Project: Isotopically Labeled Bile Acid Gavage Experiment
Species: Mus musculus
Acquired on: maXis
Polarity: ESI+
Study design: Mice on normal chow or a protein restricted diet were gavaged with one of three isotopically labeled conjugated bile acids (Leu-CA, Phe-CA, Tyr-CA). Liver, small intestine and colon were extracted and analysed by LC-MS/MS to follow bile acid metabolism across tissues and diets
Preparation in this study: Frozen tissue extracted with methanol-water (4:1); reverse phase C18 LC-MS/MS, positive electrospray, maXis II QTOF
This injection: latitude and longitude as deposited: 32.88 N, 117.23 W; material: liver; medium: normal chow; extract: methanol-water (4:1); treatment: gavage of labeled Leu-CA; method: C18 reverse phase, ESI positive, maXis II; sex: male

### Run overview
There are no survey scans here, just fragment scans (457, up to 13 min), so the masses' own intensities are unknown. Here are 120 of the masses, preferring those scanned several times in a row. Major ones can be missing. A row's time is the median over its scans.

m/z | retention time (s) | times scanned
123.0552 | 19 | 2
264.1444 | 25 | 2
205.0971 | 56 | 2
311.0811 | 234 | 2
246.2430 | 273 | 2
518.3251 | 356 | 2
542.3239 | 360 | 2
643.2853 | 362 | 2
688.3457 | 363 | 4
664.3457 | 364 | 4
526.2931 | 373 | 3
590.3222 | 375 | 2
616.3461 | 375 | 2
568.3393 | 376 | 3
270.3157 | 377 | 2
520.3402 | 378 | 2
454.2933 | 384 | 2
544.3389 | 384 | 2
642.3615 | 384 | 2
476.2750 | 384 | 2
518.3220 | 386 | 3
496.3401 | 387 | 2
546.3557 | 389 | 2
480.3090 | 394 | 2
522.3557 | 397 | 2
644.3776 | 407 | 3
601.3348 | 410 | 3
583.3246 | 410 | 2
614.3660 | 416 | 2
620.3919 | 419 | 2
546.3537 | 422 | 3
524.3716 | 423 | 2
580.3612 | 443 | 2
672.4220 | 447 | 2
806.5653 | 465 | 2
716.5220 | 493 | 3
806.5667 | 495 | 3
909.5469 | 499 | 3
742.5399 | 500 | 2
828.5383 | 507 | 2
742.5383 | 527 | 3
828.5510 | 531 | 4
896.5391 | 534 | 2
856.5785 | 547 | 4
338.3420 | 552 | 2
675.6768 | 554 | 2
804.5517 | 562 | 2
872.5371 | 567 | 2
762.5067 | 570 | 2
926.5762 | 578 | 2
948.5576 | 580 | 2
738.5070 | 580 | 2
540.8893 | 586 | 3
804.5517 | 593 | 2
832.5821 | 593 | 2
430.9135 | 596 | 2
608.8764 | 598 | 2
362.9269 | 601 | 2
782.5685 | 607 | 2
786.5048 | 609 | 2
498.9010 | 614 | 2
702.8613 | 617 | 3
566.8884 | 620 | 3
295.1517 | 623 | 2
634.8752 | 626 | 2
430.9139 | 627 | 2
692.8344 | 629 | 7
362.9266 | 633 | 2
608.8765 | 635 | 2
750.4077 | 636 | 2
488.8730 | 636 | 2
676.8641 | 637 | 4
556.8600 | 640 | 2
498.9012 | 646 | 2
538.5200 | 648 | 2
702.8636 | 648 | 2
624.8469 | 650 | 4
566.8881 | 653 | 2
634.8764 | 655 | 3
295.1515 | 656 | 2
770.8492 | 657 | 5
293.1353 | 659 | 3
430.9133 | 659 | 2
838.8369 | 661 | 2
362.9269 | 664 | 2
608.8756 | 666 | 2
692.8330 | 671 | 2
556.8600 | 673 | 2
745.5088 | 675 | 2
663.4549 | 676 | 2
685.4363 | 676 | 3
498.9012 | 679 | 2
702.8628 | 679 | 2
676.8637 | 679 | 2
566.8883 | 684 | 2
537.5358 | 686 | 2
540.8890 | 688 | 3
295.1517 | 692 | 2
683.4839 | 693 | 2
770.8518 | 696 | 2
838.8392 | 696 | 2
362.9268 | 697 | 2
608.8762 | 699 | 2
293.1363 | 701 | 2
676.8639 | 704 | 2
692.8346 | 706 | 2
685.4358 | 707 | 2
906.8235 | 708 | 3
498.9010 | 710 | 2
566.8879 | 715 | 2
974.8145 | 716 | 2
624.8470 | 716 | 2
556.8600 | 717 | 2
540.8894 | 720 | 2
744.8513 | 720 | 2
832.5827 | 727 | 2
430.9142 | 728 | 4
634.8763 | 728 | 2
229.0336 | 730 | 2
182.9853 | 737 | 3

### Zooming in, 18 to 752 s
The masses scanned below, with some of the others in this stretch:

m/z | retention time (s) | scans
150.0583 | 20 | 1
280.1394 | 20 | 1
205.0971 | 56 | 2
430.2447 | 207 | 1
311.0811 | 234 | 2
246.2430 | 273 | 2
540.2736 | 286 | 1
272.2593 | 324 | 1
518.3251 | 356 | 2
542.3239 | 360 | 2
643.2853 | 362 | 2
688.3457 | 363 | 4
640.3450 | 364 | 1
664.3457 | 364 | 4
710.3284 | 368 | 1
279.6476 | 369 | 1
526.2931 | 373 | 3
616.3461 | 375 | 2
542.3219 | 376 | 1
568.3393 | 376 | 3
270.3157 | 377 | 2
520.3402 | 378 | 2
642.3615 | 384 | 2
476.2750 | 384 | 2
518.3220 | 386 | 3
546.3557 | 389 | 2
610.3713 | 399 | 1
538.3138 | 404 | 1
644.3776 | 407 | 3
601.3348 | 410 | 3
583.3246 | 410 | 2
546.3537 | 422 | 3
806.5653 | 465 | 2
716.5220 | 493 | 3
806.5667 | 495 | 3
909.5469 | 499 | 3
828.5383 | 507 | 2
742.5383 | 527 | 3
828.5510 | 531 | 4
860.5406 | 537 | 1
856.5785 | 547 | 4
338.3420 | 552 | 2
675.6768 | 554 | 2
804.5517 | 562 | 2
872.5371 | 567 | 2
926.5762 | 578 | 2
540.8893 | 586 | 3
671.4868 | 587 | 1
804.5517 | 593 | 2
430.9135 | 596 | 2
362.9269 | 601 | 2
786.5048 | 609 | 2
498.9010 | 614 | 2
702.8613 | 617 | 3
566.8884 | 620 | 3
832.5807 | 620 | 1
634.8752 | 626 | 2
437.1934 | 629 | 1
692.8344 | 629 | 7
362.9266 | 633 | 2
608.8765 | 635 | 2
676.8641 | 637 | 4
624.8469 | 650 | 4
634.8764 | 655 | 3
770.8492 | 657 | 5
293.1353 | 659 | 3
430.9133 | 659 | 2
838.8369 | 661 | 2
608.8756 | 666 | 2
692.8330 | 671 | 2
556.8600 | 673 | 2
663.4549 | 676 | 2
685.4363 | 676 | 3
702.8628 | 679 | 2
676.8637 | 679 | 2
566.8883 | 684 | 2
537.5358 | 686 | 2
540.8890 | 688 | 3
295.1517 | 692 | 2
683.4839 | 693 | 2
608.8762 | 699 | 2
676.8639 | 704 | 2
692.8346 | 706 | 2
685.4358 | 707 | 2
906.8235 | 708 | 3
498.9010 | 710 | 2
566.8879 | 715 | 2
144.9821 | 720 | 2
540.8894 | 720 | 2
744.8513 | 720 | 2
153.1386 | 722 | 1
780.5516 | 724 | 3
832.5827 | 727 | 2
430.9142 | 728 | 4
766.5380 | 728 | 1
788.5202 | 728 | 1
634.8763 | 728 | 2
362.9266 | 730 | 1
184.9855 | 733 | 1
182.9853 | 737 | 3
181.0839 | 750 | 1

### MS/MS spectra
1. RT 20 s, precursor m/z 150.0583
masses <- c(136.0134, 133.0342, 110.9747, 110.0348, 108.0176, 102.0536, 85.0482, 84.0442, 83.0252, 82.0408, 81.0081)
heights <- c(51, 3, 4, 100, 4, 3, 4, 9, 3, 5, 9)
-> Tentative composition C5H12NO2S+. Some main peaks are unassigned, so the spectrum may be mixed.

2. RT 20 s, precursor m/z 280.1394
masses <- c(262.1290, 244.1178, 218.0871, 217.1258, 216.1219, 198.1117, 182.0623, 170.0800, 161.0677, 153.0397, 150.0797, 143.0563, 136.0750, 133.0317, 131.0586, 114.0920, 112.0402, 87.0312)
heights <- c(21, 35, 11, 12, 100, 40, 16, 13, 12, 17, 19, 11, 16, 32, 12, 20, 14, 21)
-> Tentative composition C11H22NO7+.

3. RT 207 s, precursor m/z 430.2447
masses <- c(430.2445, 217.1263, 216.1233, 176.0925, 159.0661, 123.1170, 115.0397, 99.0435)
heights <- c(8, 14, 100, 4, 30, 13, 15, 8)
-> Likely COC(=O)CCC(=O)OCCN1C(C)(C)CC(OC(=O)CCC(=O)OC)CC1(C)C (C21H35NO8, [M+H]+). Likely class: Carboxylic acids and derivatives.
Ranked candidates for C21H35NO8 [M+H]+: COC(=O)CCC(=O)OCCN1C(C)(C)CC(OC(=O)CCC(=O)OC)CC1(C)C 0.78 | something else 0.22
Fragment ions: 99.0435: C5H7O2+ | 115.0397: C5H7O3+ (*C(=O)CCC(=O)OC) | 123.1170: C9H15+ | 176.0925: C7H14NO4+ | 216.1233: C10H18NO4+ | 430.2445: C21H36NO8+ precursor

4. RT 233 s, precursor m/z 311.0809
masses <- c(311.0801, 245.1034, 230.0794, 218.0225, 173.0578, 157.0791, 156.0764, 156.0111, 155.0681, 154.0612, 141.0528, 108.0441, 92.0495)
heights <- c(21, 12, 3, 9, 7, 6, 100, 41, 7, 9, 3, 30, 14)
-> Likely Sulfadimethoxine, COc1cc(NS(=O)(=O)c2ccc(N)cc2)nc(OC)n1 (C12H14N4O4S, [M+H]+). Likely class: Benzene and substituted derivatives.
Ranked candidates for C12H14N4O4S [M+H]+: Sulfadimethoxine, COc1cc(NS(=O)(=O)c2ccc(N)cc2)nc(OC)n1 0.79 | sulphamoprine, COc1cc(OC)nc(NS(=O)(=O)c2ccc(N)cc2)n1 0.09 | Sulfadoxine, COc1ncnc(NS(=O)(=O)c2ccc(N)cc2)c1OC 0.05 | something else 0.07
Fragment ions: 92.0495: C6H6N+ (*c1ccc(N)cc1) | 108.0441: C6H6NO+ | 154.0612: C6H8N3O2+ (*Nc1cc(OC)nc(OC)n1) | 156.0111: C6H6NO2S+ (*S(=O)(=O)c1ccc(N)cc1) | 156.0764: C6H10N3O2+ (*Nc1cc(OC)nc(OC)n1) | 218.0225: C6H8N3O4S+ (*S(=O)(=O)Nc1cc(OC)nc(OC)n1) | 245.1034: C12H13N4O2+ | 311.0801: C12H15N4O4S+ precursor

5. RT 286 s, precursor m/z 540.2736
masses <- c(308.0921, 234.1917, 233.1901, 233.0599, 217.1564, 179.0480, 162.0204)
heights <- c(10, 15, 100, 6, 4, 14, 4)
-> C26H42N3O7S+; most likely C26H41N3O7S as [M+H]+. No structure assigned. Likely class: Carboxylic acids and derivatives.
Fragment ions: 179.0480: C5H11N2O3S+ | 233.1901: C16H25O+

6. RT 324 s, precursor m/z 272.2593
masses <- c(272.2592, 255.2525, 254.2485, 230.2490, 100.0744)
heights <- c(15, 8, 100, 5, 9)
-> C16H34NO2+; most likely C16H33NO2 as [M+H]+. No structure assigned.
Ranked candidates for C16H33NO2 [M+H]+: CCCCCCCCCCCCN1CCOC(O)C1 (in silico) 0.11 | something else 0.89
Fragment ions: 254.2485: C16H32NO+ | 272.2592: C16H34NO2+ precursor

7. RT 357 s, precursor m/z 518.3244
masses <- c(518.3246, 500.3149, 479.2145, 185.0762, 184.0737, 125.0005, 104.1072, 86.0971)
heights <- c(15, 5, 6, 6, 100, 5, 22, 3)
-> C26H49NO7P+; most likely C26H48NO7P as [M+H]+. No structure assigned. Likely class: Glycerophospholipids.
Fragment ions: 104.1072: C5H14NO+ | 125.0005: C2H6O4P+ | 184.0737: C5H15NO4P+ | 500.3149: C26H47NO6P+ | 518.3246: C26H49NO7P+ precursor

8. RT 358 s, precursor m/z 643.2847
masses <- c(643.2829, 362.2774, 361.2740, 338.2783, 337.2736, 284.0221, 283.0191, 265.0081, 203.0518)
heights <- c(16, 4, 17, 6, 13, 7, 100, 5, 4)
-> Probably LPI 20:4, C29H49O12P, as [M+Na]+.
Fragment ions: 265.0081: C6H11NaO8P+ | 283.0191: C6H13NaO9P+ | 337.2736: C21H37O3+ | 361.2740: C23H37O3+ | 643.2829: C29H49NaO12P+ precursor

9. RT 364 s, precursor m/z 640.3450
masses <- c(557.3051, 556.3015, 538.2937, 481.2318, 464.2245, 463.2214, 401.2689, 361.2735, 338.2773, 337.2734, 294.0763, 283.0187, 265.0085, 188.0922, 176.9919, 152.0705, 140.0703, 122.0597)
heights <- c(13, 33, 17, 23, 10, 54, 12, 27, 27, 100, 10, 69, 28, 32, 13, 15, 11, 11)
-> Tentative composition C29H55NO12P+.
Ranked candidates for C29H54NO12P [M+H]+: CCCCCC=CCC=CCCCCCCCC(=O)OCC(O)COP(=O)(O)OCCNCC1(O)OCC(O)C(O)C1O 0.26 | CCCCCC=CCC=CCCCCCCCC(=O)OC(CO)COP(=O)(O)OCCNCC1(O)OCC(O)C(O)C1O 0.17 | Hexosyl LPE 18:2, CCCCCC=CCC=CCCCCCCCC(=O)OC(CO)COP(=O)(O)OCCNC1OC(CO)C(O)C(O)C1O 0.06 | something else 0.51
Fragment ions: 122.0597: C7H8NO+ | 140.0703: C7H10NO2+ | 152.0705: C8H10NO2+ | 188.0922: C8H14NO4+ | 294.0763: C17H12NO4+ | 337.2734: C21H37O3+ | 361.2735: C23H37O3+ | 538.2937: C28H45NO7P+ | 556.3015: C28H47NO8P+

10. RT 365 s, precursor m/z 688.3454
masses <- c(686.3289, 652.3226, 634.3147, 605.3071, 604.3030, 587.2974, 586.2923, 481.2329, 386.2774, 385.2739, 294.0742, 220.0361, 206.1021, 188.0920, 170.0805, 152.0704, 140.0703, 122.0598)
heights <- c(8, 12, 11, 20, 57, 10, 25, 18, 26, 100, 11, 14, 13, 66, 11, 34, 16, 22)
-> [M+H]+ of C33H54NO12P; a weak lead is CCC=CCC=CCC=CCC=CCC=CCC=CCCC(=O)OC(CO)COP(=O)(O)OCCNCC1(O)OCC(O)C(O)C1O or something close to it.
Ranked candidates for C33H54NO12P [M+H]+: CCC=CCC=CCC=CCC=CCC=CCC=CCCC(=O)OC(CO)COP(=O)(O)OCCNCC1(O)OCC(O)C(O)C1O 0.37 | CCC=CCC=CCC=CCC=CCC=CCC=CCCC(=O)OCC(O)COP(=O)(O)OCCNCC1(O)OCC(O)C(O)C1O 0.33 | something else 0.30
Fragment ions: 122.0598: C7H8NO+ | 140.0703: C7H10NO2+ | 152.0704: C8H10NO2+ | 170.0805: C8H12NO3+ | 188.0920: C8H14NO4+ | 206.1021: C8H16NO5+ | 220.0361: C7H11NO5P+ | 294.0742: C10H17NO7P+ | 385.2739: C25H37O3+ | 481.2329: C25H38O7P+ | 586.2923: C32H45NO7P+ | 604.3030: C32H47NO8P+ | 634.3147: C33H49NO9P+ | 652.3226: C33H51NO10P+

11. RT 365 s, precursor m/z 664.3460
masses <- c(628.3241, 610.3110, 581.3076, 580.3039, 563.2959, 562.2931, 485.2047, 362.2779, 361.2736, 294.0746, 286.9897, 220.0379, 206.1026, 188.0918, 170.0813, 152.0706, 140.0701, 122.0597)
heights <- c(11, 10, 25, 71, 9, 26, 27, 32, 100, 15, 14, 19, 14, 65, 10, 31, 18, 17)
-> C31H55NO12P+; most likely C31H54NO12P as [M+H]+. No structure assigned.
Ranked candidates for C31H54NO12P [M+H]+: CCCCCC=CCC=CCC=CCC=CCCCC(=O)OC(CO)COP(=O)(O)OCCNCC1(O)OCC(O)C(O)C1O (in silico) 0.13 | CCCCCC=CCC=CCC=CCC=CCCCC(=O)OCC(O)COP(=O)(O)OCCNCC1(O)OCC(O)C(O)C1O (in silico) 0.06 | something else 0.81
Fragment ions: 122.0597: C7H8NO+ | 140.0701: C7H10NO2+ | 152.0706: C8H10NO2+ | 170.0813: C8H12NO3+ | 188.0918: C8H14NO4+ | 206.1026: C8H16NO5+ | 294.0746: C10H17NO7P+ | 361.2736: C23H37O3+ | 562.2931: C30H45NO7P+ | 580.3039: C30H47NO8P+ | 628.3241: C31H51NO10P+

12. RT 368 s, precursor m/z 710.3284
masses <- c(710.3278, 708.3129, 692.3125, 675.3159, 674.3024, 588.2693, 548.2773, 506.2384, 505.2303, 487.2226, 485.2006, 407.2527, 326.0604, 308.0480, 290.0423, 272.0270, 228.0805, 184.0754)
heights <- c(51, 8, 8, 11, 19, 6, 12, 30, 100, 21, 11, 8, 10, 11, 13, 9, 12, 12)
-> Elutes with scan 10, and together they fit one molecule, C33H54NO12P, as [M+H]+ there and [M+Na]+ here. [M+Na]+ of C33H54NO12P; a weak lead is CCC=CCC=CCC=CCC=CCC=CCC=CCCC(=O)OC(CO)COP(=O)(O)OCCNCC1(O)OCC(O)C(O)C1O or something close to it. Another ion of the same compound would help confirm this.
Fragment ions: 184.0754: C12H10NO+ | 228.0805: C17H10N+ | 407.2527: C18H41NaO6P+ | 487.2226: C25H37NaO6P+ | 505.2303: C26H35NO9+• | 506.2384: C26H36NO9+ | 548.2773: C29H43NO7P+ | 588.2693: C29H44NNaO8P+ | 710.3278: C33H54NNaO12P+ precursor

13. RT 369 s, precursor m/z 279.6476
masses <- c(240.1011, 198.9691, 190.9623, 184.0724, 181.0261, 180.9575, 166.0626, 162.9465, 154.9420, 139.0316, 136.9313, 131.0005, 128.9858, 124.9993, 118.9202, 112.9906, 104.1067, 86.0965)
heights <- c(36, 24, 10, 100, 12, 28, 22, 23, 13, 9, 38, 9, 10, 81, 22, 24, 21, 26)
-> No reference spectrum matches. No formula scored well.

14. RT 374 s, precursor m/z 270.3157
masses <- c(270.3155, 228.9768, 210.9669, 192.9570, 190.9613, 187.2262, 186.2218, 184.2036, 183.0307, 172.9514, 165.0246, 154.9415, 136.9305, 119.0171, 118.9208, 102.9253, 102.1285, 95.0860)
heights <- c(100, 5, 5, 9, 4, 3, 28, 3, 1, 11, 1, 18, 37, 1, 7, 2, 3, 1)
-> Composition C18H40N+; not identified further. This scan alone may not settle the call.

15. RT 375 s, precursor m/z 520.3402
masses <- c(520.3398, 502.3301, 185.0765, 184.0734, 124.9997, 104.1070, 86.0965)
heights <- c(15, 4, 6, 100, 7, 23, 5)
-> lysophosphatidylcholine; LPC 18:2; C26H50NO7P; [M+H]+.
Fragment ions: 86.0965: C5H12N+ | 104.1070: C5H14NO+ | 124.9997: C2H6O4P+ | 184.0734: C5H15NO4P+ | 502.3301: C26H49NO6P+ | 520.3398: C26H51NO7P+ precursor

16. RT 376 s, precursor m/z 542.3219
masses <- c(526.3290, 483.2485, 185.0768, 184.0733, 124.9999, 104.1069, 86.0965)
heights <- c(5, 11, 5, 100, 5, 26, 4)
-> Appears at about the same time as scan 15, and the two masses fit one molecule, C26H50NO7P, as [M+H]+ there and [M+Na]+ here. From this scan alone: Probably LPC 20:5, C28H48NO7P, as [M+H]+.
Fragment ions: 86.0965: C5H12N+ | 104.1069: C5H14NO+ | 124.9999: C2H6O4P+ | 184.0733: C5H15NO4P+

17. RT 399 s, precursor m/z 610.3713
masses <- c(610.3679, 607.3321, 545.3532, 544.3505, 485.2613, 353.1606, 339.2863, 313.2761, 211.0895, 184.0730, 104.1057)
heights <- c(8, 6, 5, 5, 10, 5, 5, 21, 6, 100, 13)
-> Probably PC 21:1;O2, C29H56NO10P, as [M+H]+.
Fragment ions: 184.0730: C5H15NO4P+ | 313.2761: C22H35N+• | 610.3679: C29H57NO10P+ precursor

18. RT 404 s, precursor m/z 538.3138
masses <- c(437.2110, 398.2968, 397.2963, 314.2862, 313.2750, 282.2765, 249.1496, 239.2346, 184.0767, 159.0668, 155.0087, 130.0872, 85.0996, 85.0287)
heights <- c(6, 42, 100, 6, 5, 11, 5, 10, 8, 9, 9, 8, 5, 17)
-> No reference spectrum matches. No formula scored well. Small ions: 159.0668 C8H7N4+, 85.0287 C4H5O2+.

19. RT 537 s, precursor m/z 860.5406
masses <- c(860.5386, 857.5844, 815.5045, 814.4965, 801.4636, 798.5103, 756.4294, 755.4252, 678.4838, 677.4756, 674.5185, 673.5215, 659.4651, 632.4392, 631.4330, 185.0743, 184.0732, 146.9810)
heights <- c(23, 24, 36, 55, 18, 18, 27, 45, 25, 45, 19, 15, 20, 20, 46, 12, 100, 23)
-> Tentative composition C46H80NNaO10P+.
Fragment ions: 146.9810: C2H5NaO4P+ | 814.4965: C44H74NNaO9P+ | 815.5045: C44H75NNaO9P+• | 860.5386: C46H80NNaO10P+ precursor

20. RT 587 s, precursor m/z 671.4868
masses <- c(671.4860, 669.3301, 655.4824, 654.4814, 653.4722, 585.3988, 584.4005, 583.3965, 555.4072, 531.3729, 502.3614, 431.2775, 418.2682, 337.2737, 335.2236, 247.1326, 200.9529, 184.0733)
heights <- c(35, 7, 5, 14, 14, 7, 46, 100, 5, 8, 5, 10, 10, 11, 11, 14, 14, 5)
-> Tentative composition C39H68NaO7+.
Fragment ions: 247.1326: C15H19O3+ | 337.2737: C21H37O3+ | 583.3965: C34H56NaO6+ | 654.4814: C39H67NaO6+• | 671.4860: C39H68NaO7+ precursor

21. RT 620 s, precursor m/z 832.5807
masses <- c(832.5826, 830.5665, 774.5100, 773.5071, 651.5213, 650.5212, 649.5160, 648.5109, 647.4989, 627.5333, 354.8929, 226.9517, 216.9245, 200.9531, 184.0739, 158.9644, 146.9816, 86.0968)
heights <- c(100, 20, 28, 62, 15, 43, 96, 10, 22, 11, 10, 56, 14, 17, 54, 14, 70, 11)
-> Tentative composition C46H84NNaO8P+. This scan alone may not settle the call.
Fragment ions: 86.0968: C5H12N+ | 146.9816: C2H5NaO4P+ | 773.5071: C43H75NaO8P+ | 832.5826: C46H84NNaO8P+ precursor

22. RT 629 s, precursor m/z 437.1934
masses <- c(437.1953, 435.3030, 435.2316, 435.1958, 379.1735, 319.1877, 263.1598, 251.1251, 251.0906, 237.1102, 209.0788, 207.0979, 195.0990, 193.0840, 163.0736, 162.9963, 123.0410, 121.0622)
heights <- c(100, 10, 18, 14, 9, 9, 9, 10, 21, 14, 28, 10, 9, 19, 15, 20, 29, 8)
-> Tentative composition C24H30NaO6+.

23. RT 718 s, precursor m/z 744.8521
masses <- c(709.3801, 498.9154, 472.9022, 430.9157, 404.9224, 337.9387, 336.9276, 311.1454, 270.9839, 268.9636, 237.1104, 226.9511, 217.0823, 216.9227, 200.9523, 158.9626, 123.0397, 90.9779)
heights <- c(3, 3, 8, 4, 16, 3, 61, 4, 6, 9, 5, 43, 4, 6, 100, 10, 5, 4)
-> Likely salt cluster ion: C8H13O22PNa11+.

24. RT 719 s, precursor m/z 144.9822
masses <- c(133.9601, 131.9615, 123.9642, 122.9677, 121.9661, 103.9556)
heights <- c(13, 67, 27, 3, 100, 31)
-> Likely inorganic or metal-containing ion.

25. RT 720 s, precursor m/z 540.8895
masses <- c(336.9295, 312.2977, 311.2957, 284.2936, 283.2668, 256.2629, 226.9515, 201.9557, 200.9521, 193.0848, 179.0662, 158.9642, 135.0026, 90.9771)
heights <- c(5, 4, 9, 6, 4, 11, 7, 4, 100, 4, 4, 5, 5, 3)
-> Likely inorganic or metal-containing ion.

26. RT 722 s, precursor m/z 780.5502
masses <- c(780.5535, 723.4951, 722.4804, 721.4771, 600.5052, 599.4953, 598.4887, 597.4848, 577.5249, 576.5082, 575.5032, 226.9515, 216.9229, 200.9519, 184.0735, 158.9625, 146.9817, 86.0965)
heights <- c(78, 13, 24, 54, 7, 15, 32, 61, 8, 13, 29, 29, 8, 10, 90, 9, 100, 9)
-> Tentatively the lipid PC 34:2 (C42H80NO8P, [M+Na]+).
Fragment ions: 86.0965: C5H12N+ | 146.9817: C2H5NaO4P+ | 575.5032: C37H67O4+ | 721.4771: C39H71NaO8P+ | 723.4951: C39H73NaO8P+ | 780.5535: C42H80NNaO8P+ precursor

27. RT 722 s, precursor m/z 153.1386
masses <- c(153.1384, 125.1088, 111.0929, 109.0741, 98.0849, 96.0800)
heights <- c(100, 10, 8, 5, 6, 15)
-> Composition C9H17N2+; not identified further. This scan alone may not settle the call.

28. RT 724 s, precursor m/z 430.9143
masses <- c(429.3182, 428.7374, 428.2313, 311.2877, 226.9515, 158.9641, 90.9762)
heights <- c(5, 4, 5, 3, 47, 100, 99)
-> Likely salt cluster ion.

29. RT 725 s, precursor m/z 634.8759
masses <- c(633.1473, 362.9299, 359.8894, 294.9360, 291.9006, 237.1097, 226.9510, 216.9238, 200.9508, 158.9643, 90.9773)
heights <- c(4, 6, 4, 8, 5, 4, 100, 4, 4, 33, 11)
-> Likely salt cluster ion.

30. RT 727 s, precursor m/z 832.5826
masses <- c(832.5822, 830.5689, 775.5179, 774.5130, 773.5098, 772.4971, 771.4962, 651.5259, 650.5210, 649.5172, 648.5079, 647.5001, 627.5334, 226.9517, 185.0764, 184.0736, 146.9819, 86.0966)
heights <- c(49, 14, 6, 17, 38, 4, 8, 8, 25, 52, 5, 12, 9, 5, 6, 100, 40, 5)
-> Tentative composition C46H84NNaO8P+. Likely class: Glycerophospholipids.
Fragment ions: 86.0966: C5H12N+ | 146.9819: C2H5NaO4P+ | 648.5079: C37H72NNaO4P+ | 773.5098: C43H75NaO8P+ | 832.5822: C46H84NNaO8P+ precursor

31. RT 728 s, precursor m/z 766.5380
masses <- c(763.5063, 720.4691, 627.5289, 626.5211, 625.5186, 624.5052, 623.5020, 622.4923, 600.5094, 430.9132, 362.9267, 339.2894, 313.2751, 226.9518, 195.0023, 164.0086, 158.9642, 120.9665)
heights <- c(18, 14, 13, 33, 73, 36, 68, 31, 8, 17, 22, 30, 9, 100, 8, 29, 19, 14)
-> Tentative composition C43H77NO8P+.

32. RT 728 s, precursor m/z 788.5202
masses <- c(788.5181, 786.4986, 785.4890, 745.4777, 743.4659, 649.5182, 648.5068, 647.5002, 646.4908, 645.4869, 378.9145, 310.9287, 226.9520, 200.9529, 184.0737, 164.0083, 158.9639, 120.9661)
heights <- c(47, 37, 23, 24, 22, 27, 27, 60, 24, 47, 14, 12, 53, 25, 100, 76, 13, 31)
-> Tentative composition C43H76NNaO8P+. Likely class: Glycerophospholipids.
Fragment ions: 164.0083: C2H8NNaO4P+ | 647.5002: C41H68NaO4+ | 648.5068: C37H72NNaO4P+ | 745.4777: C41H71NaO8P+ | 788.5181: C43H76NNaO8P+ precursor

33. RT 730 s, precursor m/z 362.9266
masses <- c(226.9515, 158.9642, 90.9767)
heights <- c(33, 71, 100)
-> Likely salt cluster ion.

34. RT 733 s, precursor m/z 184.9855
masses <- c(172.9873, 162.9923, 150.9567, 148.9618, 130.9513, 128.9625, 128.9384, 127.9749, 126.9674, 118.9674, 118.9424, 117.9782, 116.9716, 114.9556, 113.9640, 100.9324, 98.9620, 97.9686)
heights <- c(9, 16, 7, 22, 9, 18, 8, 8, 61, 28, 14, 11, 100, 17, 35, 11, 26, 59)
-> Likely inorganic or metal-containing ion.

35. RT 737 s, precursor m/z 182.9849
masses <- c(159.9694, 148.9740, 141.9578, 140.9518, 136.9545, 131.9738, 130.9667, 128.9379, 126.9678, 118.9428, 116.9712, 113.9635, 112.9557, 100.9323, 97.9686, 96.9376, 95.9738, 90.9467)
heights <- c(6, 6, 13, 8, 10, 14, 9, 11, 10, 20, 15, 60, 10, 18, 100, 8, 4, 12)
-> Likely inorganic or metal-containing ion.

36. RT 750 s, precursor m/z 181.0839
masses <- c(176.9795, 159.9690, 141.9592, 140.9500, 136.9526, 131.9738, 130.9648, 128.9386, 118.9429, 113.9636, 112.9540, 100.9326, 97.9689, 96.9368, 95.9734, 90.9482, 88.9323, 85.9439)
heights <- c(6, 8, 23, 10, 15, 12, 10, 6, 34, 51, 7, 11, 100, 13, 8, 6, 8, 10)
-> Likely inorganic or metal-containing ion.

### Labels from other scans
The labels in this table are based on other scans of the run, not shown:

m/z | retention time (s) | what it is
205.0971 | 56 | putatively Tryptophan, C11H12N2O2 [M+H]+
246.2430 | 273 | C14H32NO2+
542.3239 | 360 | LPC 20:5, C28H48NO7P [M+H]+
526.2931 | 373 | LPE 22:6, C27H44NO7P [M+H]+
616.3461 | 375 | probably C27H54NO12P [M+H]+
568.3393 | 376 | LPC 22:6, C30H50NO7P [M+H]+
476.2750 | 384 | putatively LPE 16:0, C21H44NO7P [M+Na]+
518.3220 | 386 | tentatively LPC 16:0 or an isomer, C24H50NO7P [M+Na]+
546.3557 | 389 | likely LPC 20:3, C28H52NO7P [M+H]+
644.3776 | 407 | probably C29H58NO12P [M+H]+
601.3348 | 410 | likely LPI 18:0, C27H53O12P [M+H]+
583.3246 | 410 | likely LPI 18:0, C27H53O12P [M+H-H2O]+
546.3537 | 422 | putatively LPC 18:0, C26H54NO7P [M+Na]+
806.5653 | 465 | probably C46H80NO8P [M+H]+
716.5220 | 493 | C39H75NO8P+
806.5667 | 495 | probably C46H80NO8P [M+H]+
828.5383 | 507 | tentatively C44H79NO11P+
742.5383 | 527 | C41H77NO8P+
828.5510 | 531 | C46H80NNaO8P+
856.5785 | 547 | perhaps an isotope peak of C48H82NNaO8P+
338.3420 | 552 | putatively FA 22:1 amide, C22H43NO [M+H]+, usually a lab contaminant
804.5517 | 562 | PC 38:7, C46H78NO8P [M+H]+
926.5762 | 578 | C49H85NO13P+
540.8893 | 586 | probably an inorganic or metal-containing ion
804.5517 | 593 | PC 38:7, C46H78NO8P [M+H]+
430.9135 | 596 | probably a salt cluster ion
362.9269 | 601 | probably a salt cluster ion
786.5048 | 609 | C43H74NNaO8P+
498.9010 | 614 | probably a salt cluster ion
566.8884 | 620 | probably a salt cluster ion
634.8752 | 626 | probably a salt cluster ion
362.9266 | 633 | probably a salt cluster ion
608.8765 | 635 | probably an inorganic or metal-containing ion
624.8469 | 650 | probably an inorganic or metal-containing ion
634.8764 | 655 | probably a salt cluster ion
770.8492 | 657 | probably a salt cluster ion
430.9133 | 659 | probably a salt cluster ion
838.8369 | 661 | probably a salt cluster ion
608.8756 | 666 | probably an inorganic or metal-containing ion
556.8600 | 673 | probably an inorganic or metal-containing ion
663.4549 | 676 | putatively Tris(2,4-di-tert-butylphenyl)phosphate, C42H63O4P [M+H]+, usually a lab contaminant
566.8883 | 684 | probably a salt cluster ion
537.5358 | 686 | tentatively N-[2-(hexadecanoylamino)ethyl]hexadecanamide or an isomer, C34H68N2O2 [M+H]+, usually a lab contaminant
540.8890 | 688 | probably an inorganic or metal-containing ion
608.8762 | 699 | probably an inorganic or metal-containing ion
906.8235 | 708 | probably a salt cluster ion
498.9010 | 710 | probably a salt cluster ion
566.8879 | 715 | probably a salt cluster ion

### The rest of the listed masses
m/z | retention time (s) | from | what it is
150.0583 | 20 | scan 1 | tentatively C5H12NO2S+ (the spectrum may be mixed)
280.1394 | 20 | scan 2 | tentatively C11H22NO7+
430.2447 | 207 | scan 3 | likely COC(=O)CCC(=O)OCCN1C(C)(C)CC(OC(=O)CCC(=O)OC)CC1(C)C, C21H35NO8 [M+H]+, usually a lab contaminant
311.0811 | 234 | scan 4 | likely Sulfadimethoxine, C12H14N4O4S [M+H]+, often an added standard
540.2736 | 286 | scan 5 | probably C26H41N3O7S [M+H]+
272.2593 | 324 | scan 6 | probably C16H33NO2 [M+H]+
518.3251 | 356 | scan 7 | probably C26H48NO7P [M+H]+
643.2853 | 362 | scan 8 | likely LPI 20:4, C29H49O12P [M+Na]+
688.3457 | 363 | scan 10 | tentatively CCC=CCC=CCC=CCC=CCC=CCC=CCCC(=O)OC(CO)COP(=O)(O)OCCNCC1(O)OCC(O)C(O)C1O or an isomer, C33H54NO12P [M+H]+
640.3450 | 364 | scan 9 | tentatively C29H55NO12P+
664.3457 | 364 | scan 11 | probably C31H54NO12P [M+H]+
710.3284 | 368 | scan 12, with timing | probably [M+Na]+ of the molecule that gives 688.3457 (C33H54NO12P)
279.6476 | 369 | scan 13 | not assigned
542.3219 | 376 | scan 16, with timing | likely LPC 20:5, C28H48NO7P [M+H]+, though it may just be [M+Na]+ of the molecule that gives 520.3402 (LPC 18:2)
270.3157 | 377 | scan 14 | probably C18H40N+
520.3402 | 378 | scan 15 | LPC 18:2, C26H50NO7P [M+H]+
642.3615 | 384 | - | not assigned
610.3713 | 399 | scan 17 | likely PC 21:1;O2, C29H56NO10P [M+H]+
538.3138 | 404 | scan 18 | not assigned
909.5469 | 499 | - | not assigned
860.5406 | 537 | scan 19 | tentatively C46H80NNaO10P+
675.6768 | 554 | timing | probably [2M+H]+ of the molecule that gives 338.3420 (putatively FA 22:1 amide), usually a lab contaminant
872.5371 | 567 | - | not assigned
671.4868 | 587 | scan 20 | tentatively C39H68NaO7+
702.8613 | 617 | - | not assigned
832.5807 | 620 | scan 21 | tentatively C46H84NNaO8P+
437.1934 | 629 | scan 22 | tentatively C24H30NaO6+
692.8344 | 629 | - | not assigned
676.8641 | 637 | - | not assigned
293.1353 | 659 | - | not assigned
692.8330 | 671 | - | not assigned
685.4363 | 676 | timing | probably [M+Na]+ of the molecule that gives 663.4549 (putatively Tris(2,4-di-tert-butylphenyl)phosphate), usually a lab contaminant
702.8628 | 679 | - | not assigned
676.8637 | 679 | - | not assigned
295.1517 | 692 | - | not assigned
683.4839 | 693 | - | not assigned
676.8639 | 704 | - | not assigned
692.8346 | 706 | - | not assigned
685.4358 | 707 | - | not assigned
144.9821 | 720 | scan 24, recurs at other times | probably an inorganic or metal-containing ion (perhaps background, or a peak's tail)
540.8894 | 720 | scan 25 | probably an inorganic or metal-containing ion
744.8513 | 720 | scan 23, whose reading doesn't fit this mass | not assigned
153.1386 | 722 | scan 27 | probably C9H17N2+
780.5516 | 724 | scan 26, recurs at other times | tentatively PC 34:2, C42H80NO8P [M+Na]+ (perhaps background, or a peak's tail)
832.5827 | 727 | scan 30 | tentatively C46H84NNaO8P+
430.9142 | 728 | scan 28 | probably a salt cluster ion
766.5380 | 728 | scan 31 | tentatively C43H77NO8P+
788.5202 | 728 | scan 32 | tentatively C43H76NNaO8P+
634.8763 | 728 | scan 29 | probably a salt cluster ion
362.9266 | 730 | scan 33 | probably a salt cluster ion
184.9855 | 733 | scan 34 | probably an inorganic or metal-containing ion
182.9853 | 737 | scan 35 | probably an inorganic or metal-containing ion
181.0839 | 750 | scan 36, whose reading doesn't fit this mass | not assigned

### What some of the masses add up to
- At 363 s, 2 masses probably come from one molecule, tentatively CCC=CCC=CCC=CCC=CCC=CCC=CCCC(=O)OC(CO)COP(=O)(O)OCCNCC1(O)OCC(O)C(O)C1O or an isomer (C33H54NO12P): 688.3457 [M+H]+ and 710.3284 [M+Na]+.
- At 552 s, 2 masses probably come from one molecule, putatively FA 22:1 amide (C22H43NO), usually a lab contaminant: 338.3420 [M+H]+ and 675.6768 [2M+H]+.
- At 676 s, 2 masses probably come from one molecule, putatively Tris(2,4-di-tert-butylphenyl)phosphate (C42H63O4P), usually a lab contaminant: 663.4549 [M+H]+ and 685.4363 [M+Na]+.